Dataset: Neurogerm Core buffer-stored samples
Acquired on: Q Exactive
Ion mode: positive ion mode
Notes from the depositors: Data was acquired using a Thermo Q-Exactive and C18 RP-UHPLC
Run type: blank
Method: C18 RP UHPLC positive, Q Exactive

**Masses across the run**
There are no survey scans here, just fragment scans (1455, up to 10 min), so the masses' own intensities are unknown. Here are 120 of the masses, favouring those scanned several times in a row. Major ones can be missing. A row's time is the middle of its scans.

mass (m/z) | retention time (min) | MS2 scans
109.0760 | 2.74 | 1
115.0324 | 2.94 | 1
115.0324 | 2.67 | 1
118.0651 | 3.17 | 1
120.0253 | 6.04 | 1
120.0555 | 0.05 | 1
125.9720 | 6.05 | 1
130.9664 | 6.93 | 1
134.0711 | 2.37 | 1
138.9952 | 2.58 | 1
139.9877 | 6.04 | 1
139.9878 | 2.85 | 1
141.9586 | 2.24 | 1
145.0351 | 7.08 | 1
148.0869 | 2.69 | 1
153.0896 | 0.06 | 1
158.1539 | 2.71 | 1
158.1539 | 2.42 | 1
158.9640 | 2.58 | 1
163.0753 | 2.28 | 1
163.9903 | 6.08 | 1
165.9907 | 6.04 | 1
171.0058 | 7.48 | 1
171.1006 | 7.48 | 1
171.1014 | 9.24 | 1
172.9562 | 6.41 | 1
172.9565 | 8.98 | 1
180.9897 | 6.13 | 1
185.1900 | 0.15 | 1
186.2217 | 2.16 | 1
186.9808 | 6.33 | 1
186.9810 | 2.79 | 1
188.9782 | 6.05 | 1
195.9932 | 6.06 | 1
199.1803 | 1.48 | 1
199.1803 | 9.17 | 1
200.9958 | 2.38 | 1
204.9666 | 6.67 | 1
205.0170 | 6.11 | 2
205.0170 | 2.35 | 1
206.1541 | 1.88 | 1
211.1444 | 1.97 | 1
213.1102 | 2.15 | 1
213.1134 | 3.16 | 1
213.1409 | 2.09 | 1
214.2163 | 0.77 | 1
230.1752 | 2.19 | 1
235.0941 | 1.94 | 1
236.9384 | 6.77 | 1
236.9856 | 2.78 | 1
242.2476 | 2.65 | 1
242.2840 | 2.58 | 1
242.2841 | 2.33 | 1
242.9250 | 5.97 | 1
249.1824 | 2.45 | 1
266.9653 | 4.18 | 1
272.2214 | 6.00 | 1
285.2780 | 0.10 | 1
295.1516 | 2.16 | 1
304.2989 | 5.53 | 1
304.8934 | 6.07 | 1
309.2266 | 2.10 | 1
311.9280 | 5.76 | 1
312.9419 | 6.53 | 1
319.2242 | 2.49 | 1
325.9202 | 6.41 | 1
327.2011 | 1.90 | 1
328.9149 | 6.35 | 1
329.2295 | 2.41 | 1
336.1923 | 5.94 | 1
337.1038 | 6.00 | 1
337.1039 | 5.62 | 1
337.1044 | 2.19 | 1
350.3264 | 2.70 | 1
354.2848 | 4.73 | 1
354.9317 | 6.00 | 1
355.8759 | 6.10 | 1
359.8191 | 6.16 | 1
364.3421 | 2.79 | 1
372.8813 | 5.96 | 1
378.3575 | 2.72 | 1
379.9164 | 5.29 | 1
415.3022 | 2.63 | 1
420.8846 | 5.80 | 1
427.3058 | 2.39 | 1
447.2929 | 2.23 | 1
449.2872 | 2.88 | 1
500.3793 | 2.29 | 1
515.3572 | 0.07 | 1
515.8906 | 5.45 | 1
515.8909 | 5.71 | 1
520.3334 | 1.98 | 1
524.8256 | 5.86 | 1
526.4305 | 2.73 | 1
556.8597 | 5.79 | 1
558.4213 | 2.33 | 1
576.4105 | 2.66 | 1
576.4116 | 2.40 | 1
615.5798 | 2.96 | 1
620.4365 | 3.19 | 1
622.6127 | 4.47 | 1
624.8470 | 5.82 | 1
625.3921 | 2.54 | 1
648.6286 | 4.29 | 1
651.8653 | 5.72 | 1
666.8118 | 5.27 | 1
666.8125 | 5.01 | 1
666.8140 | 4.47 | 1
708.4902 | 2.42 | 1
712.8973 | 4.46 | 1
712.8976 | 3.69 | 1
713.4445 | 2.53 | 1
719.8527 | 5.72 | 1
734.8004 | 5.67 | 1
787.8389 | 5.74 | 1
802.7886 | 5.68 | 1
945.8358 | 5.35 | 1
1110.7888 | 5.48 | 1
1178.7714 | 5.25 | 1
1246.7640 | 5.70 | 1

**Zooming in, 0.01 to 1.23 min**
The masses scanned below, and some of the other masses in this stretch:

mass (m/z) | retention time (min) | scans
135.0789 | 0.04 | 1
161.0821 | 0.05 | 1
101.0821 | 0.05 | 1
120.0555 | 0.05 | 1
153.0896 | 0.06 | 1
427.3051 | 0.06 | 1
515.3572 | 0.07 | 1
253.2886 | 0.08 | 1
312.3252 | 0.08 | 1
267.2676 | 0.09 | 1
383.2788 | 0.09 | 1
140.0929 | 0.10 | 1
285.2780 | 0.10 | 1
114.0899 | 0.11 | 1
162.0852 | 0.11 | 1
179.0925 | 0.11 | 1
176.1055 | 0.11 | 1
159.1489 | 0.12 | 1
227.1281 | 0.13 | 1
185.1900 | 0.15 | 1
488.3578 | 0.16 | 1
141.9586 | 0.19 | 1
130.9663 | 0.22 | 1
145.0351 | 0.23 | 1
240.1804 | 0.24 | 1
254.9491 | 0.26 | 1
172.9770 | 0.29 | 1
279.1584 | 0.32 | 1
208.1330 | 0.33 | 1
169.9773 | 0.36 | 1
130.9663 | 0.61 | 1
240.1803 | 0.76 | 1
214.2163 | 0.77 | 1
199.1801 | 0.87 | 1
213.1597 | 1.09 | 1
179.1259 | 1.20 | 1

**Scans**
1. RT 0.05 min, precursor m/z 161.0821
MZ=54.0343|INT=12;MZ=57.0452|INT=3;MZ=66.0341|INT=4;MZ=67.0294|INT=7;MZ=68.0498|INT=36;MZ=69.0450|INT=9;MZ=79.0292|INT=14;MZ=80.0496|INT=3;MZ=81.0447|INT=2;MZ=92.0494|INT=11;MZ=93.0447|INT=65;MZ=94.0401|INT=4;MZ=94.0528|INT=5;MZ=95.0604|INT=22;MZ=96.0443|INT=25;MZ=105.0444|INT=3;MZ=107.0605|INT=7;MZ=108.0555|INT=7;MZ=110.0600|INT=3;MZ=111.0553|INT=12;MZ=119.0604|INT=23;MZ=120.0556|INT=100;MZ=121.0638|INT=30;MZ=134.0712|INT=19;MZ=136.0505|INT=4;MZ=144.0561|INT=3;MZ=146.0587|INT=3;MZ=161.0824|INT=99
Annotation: Composition C8H9N4+; not identified further.
Annotated peaks:
- 161.0824 C8H9N4+ precursor
- 134.0712 C7H8N3+ (HCN lost)
- 121.0638 C6H7N3+•
- 120.0556 C6H6N3+ (C2H3N lost)
- 119.0604 C7H7N2+ (CH2N2 lost)
- 108.0555 C5H6N3+ (C3H3N lost)
- 107.0605 C6H7N2+ (C2H2N2 lost)
- 95.0604 C5H7N2+ (C3H2N2 lost)
- 93.0447 C5H5N2+ (C3H4N2 lost)
- 92.0494 C6H6N+ (C2H3N3 lost)
- 79.0292 C4H3N2+ (C4H6N2 lost)
- 69.0450 C3H5N2+ (C5H4N2 lost)
- 68.0498 C4H6N+ (C4H3N3 lost)
- 67.0294 C3H3N2+ (C5H6N2 lost)
- 66.0341 C4H4N+ (C4H5N3 lost)
- 54.0343 C3H4N+

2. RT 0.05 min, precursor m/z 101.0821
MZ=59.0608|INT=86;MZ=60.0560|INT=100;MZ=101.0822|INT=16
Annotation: Composition C3H9N4+; not identified further.
Annotated peaks:
- 101.0822 C3H9N4+ precursor
- 59.0608 C2H7N2+ (CH2N2 lost)

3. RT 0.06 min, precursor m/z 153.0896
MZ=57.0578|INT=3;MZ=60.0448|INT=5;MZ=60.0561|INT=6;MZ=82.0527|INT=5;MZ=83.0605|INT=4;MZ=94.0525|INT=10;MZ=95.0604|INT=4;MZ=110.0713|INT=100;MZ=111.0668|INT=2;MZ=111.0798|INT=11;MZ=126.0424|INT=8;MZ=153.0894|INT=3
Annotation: Neutral losses: C2H2O to 111.0798. No formula scored well. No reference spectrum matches.

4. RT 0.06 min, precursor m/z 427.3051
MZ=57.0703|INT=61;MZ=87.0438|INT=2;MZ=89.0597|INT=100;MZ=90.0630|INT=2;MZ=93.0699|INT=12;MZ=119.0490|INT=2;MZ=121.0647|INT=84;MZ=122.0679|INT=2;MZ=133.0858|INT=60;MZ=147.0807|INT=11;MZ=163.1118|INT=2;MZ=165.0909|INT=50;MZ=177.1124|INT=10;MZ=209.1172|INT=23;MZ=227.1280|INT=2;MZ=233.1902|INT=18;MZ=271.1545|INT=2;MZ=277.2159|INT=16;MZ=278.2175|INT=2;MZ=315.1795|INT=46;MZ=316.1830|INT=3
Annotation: Tentatively CC(C)(C)CC(C)(C)c1ccc(OCCOCCOCCOCCOCCO)cc1 (C24H42O6, [M+H]+). Class: Benzene and substituted derivatives.
Annotated peaks:
- 315.1795 C16H27O6+
- 277.2159 C18H29O2+
- 233.1902 C16H25O+
- 209.1172 C12H17O3+
- 165.0909 C10H13O2+
- 147.0807 C10H11O+
- 121.0647 C8H9O+
- 93.0699 C7H9+
- 57.0703 C4H9+
Ranked candidates for C24H42O6 [M+H]+:
- 0.70 CC(C)(C)CC(C)(C)c1ccc(OCCOCCOCCOCCOCCO)cc1
- 0.30 something else

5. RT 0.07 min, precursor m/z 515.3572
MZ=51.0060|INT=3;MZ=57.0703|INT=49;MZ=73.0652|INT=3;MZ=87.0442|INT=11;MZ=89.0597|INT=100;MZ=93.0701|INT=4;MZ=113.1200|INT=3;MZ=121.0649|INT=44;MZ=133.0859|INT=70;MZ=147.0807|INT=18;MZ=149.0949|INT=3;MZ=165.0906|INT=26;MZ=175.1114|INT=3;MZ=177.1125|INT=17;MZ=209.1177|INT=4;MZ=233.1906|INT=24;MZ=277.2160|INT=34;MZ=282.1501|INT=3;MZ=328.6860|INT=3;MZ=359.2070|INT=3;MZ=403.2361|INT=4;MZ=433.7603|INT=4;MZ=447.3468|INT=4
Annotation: [M+H]+ of C28H50O8, probably CC(C)(C)CC(C)(C)c1ccc(OCCOCCOCCOCCOCCOCCOCCO)cc1.
Annotated peaks:
- 277.2160 C18H29O2+ from *CCOCCOc1ccc(C(C)(C)CC(C)(C)C)cc1
- 233.1906 C16H25O+ from *CCOc1ccc(C(C)(C)CC(C)(C)C)cc1
- 209.1177 C12H17O3+
- 165.0906 C10H13O2+
- 147.0807 C10H11O+
- 121.0649 C8H9O+
- 93.0701 C7H9+
- 87.0442 C4H7O2+
- 57.0703 C4H9+ from *C(C)(C)C
Ranked candidates for C28H50O8 [M+H]+:
- 0.72 CC(C)(C)CC(C)(C)c1ccc(OCCOCCOCCOCCOCCOCCOCCO)cc1
- 0.28 something else

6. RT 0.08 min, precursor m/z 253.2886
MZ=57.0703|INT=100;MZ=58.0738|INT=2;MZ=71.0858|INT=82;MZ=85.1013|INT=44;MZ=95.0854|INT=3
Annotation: Composition C18H37+; not identified further.
Annotated peaks:
- 85.1013 C6H13+
- 71.0858 C5H11+
- 57.0703 C4H9+

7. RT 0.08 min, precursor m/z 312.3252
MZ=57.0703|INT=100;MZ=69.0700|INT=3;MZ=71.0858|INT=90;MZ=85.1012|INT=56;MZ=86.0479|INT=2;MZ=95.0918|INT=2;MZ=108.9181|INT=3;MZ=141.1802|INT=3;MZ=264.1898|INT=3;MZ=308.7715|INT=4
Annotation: Composition C20H42NO+; not identified further.
Annotated peaks:
- 85.1012 C6H13+
- 71.0858 C5H11+
- 57.0703 C4H9+

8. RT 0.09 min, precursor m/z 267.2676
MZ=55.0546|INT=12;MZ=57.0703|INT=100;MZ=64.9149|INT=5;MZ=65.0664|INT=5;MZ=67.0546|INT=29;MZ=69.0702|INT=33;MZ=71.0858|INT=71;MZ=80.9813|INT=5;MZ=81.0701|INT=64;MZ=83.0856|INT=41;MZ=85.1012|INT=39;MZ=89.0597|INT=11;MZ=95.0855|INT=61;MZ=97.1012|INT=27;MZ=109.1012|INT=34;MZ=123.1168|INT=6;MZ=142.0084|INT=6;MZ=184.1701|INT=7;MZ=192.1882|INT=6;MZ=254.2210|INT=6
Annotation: Composition C18H35O+; not identified further. Class: Fatty Acyls.
Annotated peaks:
- 123.1168 C9H15+
- 109.1012 C8H13+
- 97.1012 C7H13+
- 95.0855 C7H11+
- 85.1012 C6H13+
- 83.0856 C6H11+
- 81.0701 C6H9+
- 71.0858 C5H11+
- 69.0702 C5H9+
- 67.0546 C5H7+
- 57.0703 C4H9+
- 55.0546 C4H7+

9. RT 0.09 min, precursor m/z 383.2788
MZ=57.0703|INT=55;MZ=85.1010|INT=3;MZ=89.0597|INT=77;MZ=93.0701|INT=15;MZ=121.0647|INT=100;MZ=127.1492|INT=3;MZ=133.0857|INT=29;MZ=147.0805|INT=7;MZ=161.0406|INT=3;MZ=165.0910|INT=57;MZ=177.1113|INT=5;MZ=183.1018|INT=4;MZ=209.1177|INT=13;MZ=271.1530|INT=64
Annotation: [M+H]+ of C22H38O5, probably Triton X-45(n=4), CC(C)(C)CC(C)(C)c1ccc(OCCOCCOCCOCCO)cc1. Class: Benzene and substituted derivatives.
Annotated peaks:
- 271.1530 C14H23O5+ from *c1ccc(OCCOCCOCCOCCO)cc1
- 209.1177 C12H17O3+
- 165.0910 C10H13O2+
- 147.0805 C10H11O+
- 121.0647 C8H9O+
- 93.0701 C7H9+
- 57.0703 C4H9+ from *C(C)(C)C
Ranked candidates for C22H38O5 [M+H]+:
- 0.77 Triton X-45(n=4), CC(C)(C)CC(C)(C)c1ccc(OCCOCCOCCOCCO)cc1
- 0.23 something else

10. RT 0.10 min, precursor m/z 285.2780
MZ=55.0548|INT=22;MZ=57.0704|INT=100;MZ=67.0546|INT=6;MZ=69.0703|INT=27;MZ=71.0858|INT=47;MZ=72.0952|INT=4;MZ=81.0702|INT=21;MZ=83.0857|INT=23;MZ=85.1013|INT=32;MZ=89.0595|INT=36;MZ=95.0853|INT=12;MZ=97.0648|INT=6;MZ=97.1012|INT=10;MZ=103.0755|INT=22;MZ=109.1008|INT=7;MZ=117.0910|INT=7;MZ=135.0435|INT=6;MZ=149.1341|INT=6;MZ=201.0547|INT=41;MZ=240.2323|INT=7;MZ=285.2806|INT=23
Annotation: Tentatively stearic acid, CCCCCCCCCCCCCCCCCC(=O)O or a related isomer (C18H36O2, [M+H]+).
Annotated peaks:
- 285.2806 C18H37O2+ precursor
- 117.0910 C6H13O2+
- 109.1008 C8H13+
- 103.0755 C5H11O2+
- 97.1012 C7H13+
- 97.0648 C6H9O+
- 95.0853 C7H11+
- 85.1013 C6H13+
- 83.0857 C6H11+
- 81.0702 C6H9+
- 71.0858 C5H11+
- 69.0703 C5H9+
- 67.0546 C5H7+
- 57.0704 C4H9+
- 55.0548 C4H7+

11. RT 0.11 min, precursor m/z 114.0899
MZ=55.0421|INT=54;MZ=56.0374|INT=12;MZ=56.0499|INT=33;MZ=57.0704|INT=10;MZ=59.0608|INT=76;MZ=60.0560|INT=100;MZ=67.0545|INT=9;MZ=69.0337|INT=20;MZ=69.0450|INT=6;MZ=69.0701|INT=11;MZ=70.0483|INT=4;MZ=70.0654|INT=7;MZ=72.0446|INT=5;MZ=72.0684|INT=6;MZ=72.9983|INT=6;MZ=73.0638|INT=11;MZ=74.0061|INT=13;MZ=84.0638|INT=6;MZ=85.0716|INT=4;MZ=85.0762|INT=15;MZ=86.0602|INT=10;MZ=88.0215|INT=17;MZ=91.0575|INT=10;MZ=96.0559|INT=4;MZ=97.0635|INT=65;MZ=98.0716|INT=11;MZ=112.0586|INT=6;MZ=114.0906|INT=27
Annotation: Neutral losses: NH3 to 97.0635. No formula scored well. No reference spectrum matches.

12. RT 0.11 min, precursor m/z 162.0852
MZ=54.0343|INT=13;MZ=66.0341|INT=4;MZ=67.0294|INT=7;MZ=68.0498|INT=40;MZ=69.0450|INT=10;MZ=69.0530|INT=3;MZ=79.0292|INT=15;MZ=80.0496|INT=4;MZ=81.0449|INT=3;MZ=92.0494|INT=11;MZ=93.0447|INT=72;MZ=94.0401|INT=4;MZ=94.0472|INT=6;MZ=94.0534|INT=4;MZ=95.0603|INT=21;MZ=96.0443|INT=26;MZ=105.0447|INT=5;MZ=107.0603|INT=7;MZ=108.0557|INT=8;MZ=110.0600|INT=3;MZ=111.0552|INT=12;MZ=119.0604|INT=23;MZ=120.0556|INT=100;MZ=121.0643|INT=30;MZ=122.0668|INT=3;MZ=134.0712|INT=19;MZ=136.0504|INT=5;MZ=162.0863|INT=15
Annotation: Ion C8H9N4+, likely [M+H]+ of C8H8N4; structure open. What was isolated is the M+1 isotope of that ion.

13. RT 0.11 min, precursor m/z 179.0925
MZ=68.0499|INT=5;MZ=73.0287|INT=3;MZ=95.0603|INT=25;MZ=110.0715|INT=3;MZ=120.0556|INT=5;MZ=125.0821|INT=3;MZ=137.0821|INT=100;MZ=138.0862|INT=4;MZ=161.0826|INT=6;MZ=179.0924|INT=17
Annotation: Composition C8H11N4O+; not identified further.
Annotated peaks:
- 179.0924 C8H11N4O+ precursor
- 161.0826 C8H9N4+ (H2O lost)
- 137.0821 C6H9N4+ (C2H2O lost)
- 120.0556 C6H6N3+ (C2H5NO lost)
- 95.0603 C5H7N2+ (C3H4N2O lost)
- 68.0499 C4H6N+

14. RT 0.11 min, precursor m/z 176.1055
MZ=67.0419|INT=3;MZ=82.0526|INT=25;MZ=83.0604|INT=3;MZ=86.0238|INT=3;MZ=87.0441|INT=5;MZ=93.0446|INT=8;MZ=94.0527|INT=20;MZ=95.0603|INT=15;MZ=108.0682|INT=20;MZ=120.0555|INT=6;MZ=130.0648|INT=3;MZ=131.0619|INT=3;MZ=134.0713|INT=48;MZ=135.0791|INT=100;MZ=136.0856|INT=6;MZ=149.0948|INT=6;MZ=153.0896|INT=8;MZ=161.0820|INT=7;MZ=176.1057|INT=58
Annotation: Tentative composition C9H15NNaO+. This ion alone may not settle the call.

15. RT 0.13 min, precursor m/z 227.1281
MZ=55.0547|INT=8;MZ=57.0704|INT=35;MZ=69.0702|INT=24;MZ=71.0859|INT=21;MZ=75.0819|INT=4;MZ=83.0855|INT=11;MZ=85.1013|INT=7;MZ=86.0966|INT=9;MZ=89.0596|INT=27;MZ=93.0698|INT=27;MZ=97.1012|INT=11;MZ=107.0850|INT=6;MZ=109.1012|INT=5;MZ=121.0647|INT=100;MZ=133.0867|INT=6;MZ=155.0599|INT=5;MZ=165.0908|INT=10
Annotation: Ion C12H19O4+, likely [M+H]+ of C12H18O4; structure open.
Annotated peaks:
- 165.0908 C10H13O2+ (C2H6O2 lost)
- 133.0867 C6H13O3+ (C6H6O lost)
- 121.0647 C8H9O+
- 109.1012 C8H13+
- 107.0850 C8H11+
- 97.1012 C7H13+
- 93.0698 C7H9+
- 89.0596 C4H9O2+
- 85.1013 C6H13+
- 83.0855 C6H11+
- 71.0859 C5H11+
- 69.0702 C5H9+
- 57.0704 C4H9+
- 55.0547 C4H7+
Ranked candidates for C12H18O4 [M+H]+:
- 0.27 2-[2-(2-phenoxyethoxy)ethoxy]ethanol, OCCOCCOCCOc1ccccc1
- 0.73 something else

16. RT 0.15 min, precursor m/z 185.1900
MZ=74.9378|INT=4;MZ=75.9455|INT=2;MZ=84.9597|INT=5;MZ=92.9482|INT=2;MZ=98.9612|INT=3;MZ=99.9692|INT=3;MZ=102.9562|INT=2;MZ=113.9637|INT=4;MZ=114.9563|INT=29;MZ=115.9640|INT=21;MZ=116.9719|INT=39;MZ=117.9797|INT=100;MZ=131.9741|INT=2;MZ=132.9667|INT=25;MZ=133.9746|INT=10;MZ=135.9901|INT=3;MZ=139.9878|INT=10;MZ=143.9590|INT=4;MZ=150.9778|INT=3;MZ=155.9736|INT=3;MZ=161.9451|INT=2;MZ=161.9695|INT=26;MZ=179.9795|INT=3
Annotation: Reads as inorganic or metal-containing ion.

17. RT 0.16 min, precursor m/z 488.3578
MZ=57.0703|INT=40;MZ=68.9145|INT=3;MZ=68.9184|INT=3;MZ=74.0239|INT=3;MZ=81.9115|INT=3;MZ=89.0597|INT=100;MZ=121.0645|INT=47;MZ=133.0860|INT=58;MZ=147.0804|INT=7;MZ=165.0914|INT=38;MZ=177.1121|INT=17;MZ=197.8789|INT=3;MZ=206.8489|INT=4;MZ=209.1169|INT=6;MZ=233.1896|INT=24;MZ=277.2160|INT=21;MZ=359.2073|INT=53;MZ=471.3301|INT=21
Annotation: [M+NH4]+ of C26H46O7, probably CC(C)(C)CC(C)(C)c1ccc(OCCOCCOCCOCCOCCOCCO)cc1. Class: Benzene and substituted derivatives.
Annotated peaks:
- 471.3301 C26H47O7+ (NH3 lost)
- 359.2073 C18H31O7+ from *c1ccc(OCCOCCOCCOCCOCCOCCO)cc1
- 233.1896 C16H25O+ from *CCOc1ccc(C(C)(C)CC(C)(C)C)cc1
- 209.1169 C12H17O3+
- 165.0914 C10H13O2+
- 147.0804 C10H11O+
- 121.0645 C8H9O+
- 57.0703 C4H9+ from *C(C)(C)C
Ranked candidates for C26H46O7 [M+NH4]+:
- 0.78 CC(C)(C)CC(C)(C)c1ccc(OCCOCCOCCOCCOCCOCCO)cc1
- 0.22 something else

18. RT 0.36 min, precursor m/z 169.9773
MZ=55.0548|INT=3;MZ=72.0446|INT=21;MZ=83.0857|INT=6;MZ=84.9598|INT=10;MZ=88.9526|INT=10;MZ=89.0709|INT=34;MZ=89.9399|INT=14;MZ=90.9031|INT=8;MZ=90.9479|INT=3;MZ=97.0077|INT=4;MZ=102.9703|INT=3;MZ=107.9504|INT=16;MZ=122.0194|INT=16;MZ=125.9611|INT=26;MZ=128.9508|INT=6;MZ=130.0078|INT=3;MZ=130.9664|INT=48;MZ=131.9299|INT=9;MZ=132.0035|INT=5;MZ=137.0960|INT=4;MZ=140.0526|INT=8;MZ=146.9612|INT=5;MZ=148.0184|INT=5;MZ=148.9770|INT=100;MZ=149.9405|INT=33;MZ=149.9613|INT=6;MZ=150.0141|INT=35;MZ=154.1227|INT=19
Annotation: Reads as inorganic or metal-containing ion.

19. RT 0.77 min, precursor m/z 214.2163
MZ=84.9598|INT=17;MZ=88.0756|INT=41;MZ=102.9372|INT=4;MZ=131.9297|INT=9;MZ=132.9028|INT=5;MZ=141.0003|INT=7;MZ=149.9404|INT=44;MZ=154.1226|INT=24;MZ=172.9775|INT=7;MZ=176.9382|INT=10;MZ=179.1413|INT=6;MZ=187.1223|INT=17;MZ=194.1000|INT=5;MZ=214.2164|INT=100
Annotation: Ion C13H28NO+, likely [M+H]+ of C13H27NO; structure open.

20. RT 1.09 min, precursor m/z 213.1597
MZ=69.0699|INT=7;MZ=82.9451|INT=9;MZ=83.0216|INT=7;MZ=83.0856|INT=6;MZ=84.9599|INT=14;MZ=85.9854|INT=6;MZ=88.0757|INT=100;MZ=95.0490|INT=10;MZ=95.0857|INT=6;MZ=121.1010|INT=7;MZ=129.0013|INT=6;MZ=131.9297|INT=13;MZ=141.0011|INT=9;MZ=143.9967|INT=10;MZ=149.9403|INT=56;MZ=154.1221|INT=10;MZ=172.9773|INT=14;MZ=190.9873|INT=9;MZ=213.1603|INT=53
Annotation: Ion C11H21N2O2+, likely [M+H]+ of C11H20N2O2; structure open. Class: Oxazinanes.
Annotated peaks:
- 213.1603 C11H21N2O2+ precursor
- 154.1221 C9H16NO+ (C2H5NO lost)
- 121.1010 C9H13+ (C2H8N2O2 lost)
- 95.0857 C7H11+
- 95.0490 C6H7O+
- 88.0757 C4H10NO+
- 83.0856 C6H11+
- 69.0699 C5H9+

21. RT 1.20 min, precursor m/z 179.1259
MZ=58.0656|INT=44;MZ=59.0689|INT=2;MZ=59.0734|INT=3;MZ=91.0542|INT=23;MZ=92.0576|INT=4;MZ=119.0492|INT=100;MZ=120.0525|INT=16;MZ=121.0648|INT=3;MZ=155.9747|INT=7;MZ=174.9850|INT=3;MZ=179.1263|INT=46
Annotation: Composition C11H16NO+; not identified further. What was isolated is the M+1 isotope of that ion.

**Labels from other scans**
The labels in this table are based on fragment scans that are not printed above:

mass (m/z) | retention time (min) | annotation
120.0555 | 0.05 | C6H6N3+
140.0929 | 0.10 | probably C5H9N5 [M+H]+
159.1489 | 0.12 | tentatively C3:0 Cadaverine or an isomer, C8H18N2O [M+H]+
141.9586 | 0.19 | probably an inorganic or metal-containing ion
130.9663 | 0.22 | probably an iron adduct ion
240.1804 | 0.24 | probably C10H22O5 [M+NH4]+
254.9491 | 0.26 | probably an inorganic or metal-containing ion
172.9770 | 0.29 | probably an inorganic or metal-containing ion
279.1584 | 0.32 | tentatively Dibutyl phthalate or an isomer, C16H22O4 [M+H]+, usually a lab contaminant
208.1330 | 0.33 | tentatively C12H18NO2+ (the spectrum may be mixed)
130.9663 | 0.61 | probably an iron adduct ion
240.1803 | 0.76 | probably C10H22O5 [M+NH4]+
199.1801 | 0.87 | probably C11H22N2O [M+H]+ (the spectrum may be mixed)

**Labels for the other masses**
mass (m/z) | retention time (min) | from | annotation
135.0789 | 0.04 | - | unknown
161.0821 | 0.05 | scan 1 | C8H9N4+
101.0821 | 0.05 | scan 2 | C3H9N4+
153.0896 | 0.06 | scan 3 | unknown
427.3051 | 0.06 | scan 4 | tentatively CC(C)(C)CC(C)(C)c1ccc(OCCOCCOCCOCCOCCO)cc1, C24H42O6 [M+H]+, usually a lab contaminant
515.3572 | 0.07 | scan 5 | likely CC(C)(C)CC(C)(C)c1ccc(OCCOCCOCCOCCOCCOCCOCCO)cc1, C28H50O8 [M+H]+, usually a lab contaminant
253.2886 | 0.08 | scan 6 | C18H37+
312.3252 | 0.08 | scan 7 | C20H42NO+
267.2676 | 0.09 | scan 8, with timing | probably [M+H-H2O]+ of the molecule that gives 285.2780 (tentatively stearic acid or an isomer)
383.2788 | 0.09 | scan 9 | likely Triton X-45(n=4), C22H38O5 [M+H]+, usually a lab contaminant
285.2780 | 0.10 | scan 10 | tentatively stearic acid or an isomer, C18H36O2 [M+H]+
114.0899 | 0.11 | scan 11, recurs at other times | unknown (perhaps background, or a peak's tail)
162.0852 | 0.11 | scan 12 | perhaps an isotope peak of C8H9N4+
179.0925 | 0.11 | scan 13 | C8H11N4O+
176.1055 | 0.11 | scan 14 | tentatively C9H15NNaO+
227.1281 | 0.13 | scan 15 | probably C12H18O4 [M+H]+
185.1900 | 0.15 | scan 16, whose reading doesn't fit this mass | unknown
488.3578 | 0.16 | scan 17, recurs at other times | likely CC(C)(C)CC(C)(C)c1ccc(OCCOCCOCCOCCOCCOCCO)cc1, C26H46O7 [M+NH4]+, usually a lab contaminant (perhaps background, or a peak's tail)
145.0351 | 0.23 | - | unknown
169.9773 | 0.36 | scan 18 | probably an inorganic or metal-containing ion
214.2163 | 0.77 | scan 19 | probably C13H27NO [M+H]+
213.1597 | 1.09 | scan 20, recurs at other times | probably C11H20N2O2 [M+H]+ (perhaps background, or a peak's tail)
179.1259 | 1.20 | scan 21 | perhaps an isotope peak of C11H16NO+

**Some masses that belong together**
- At 0.10 min, 2 masses probably come from one molecule, tentatively stearic acid or an isomer (C18H36O2): 285.2780 [M+H]+ and 267.2676 [M+H-H2O]+.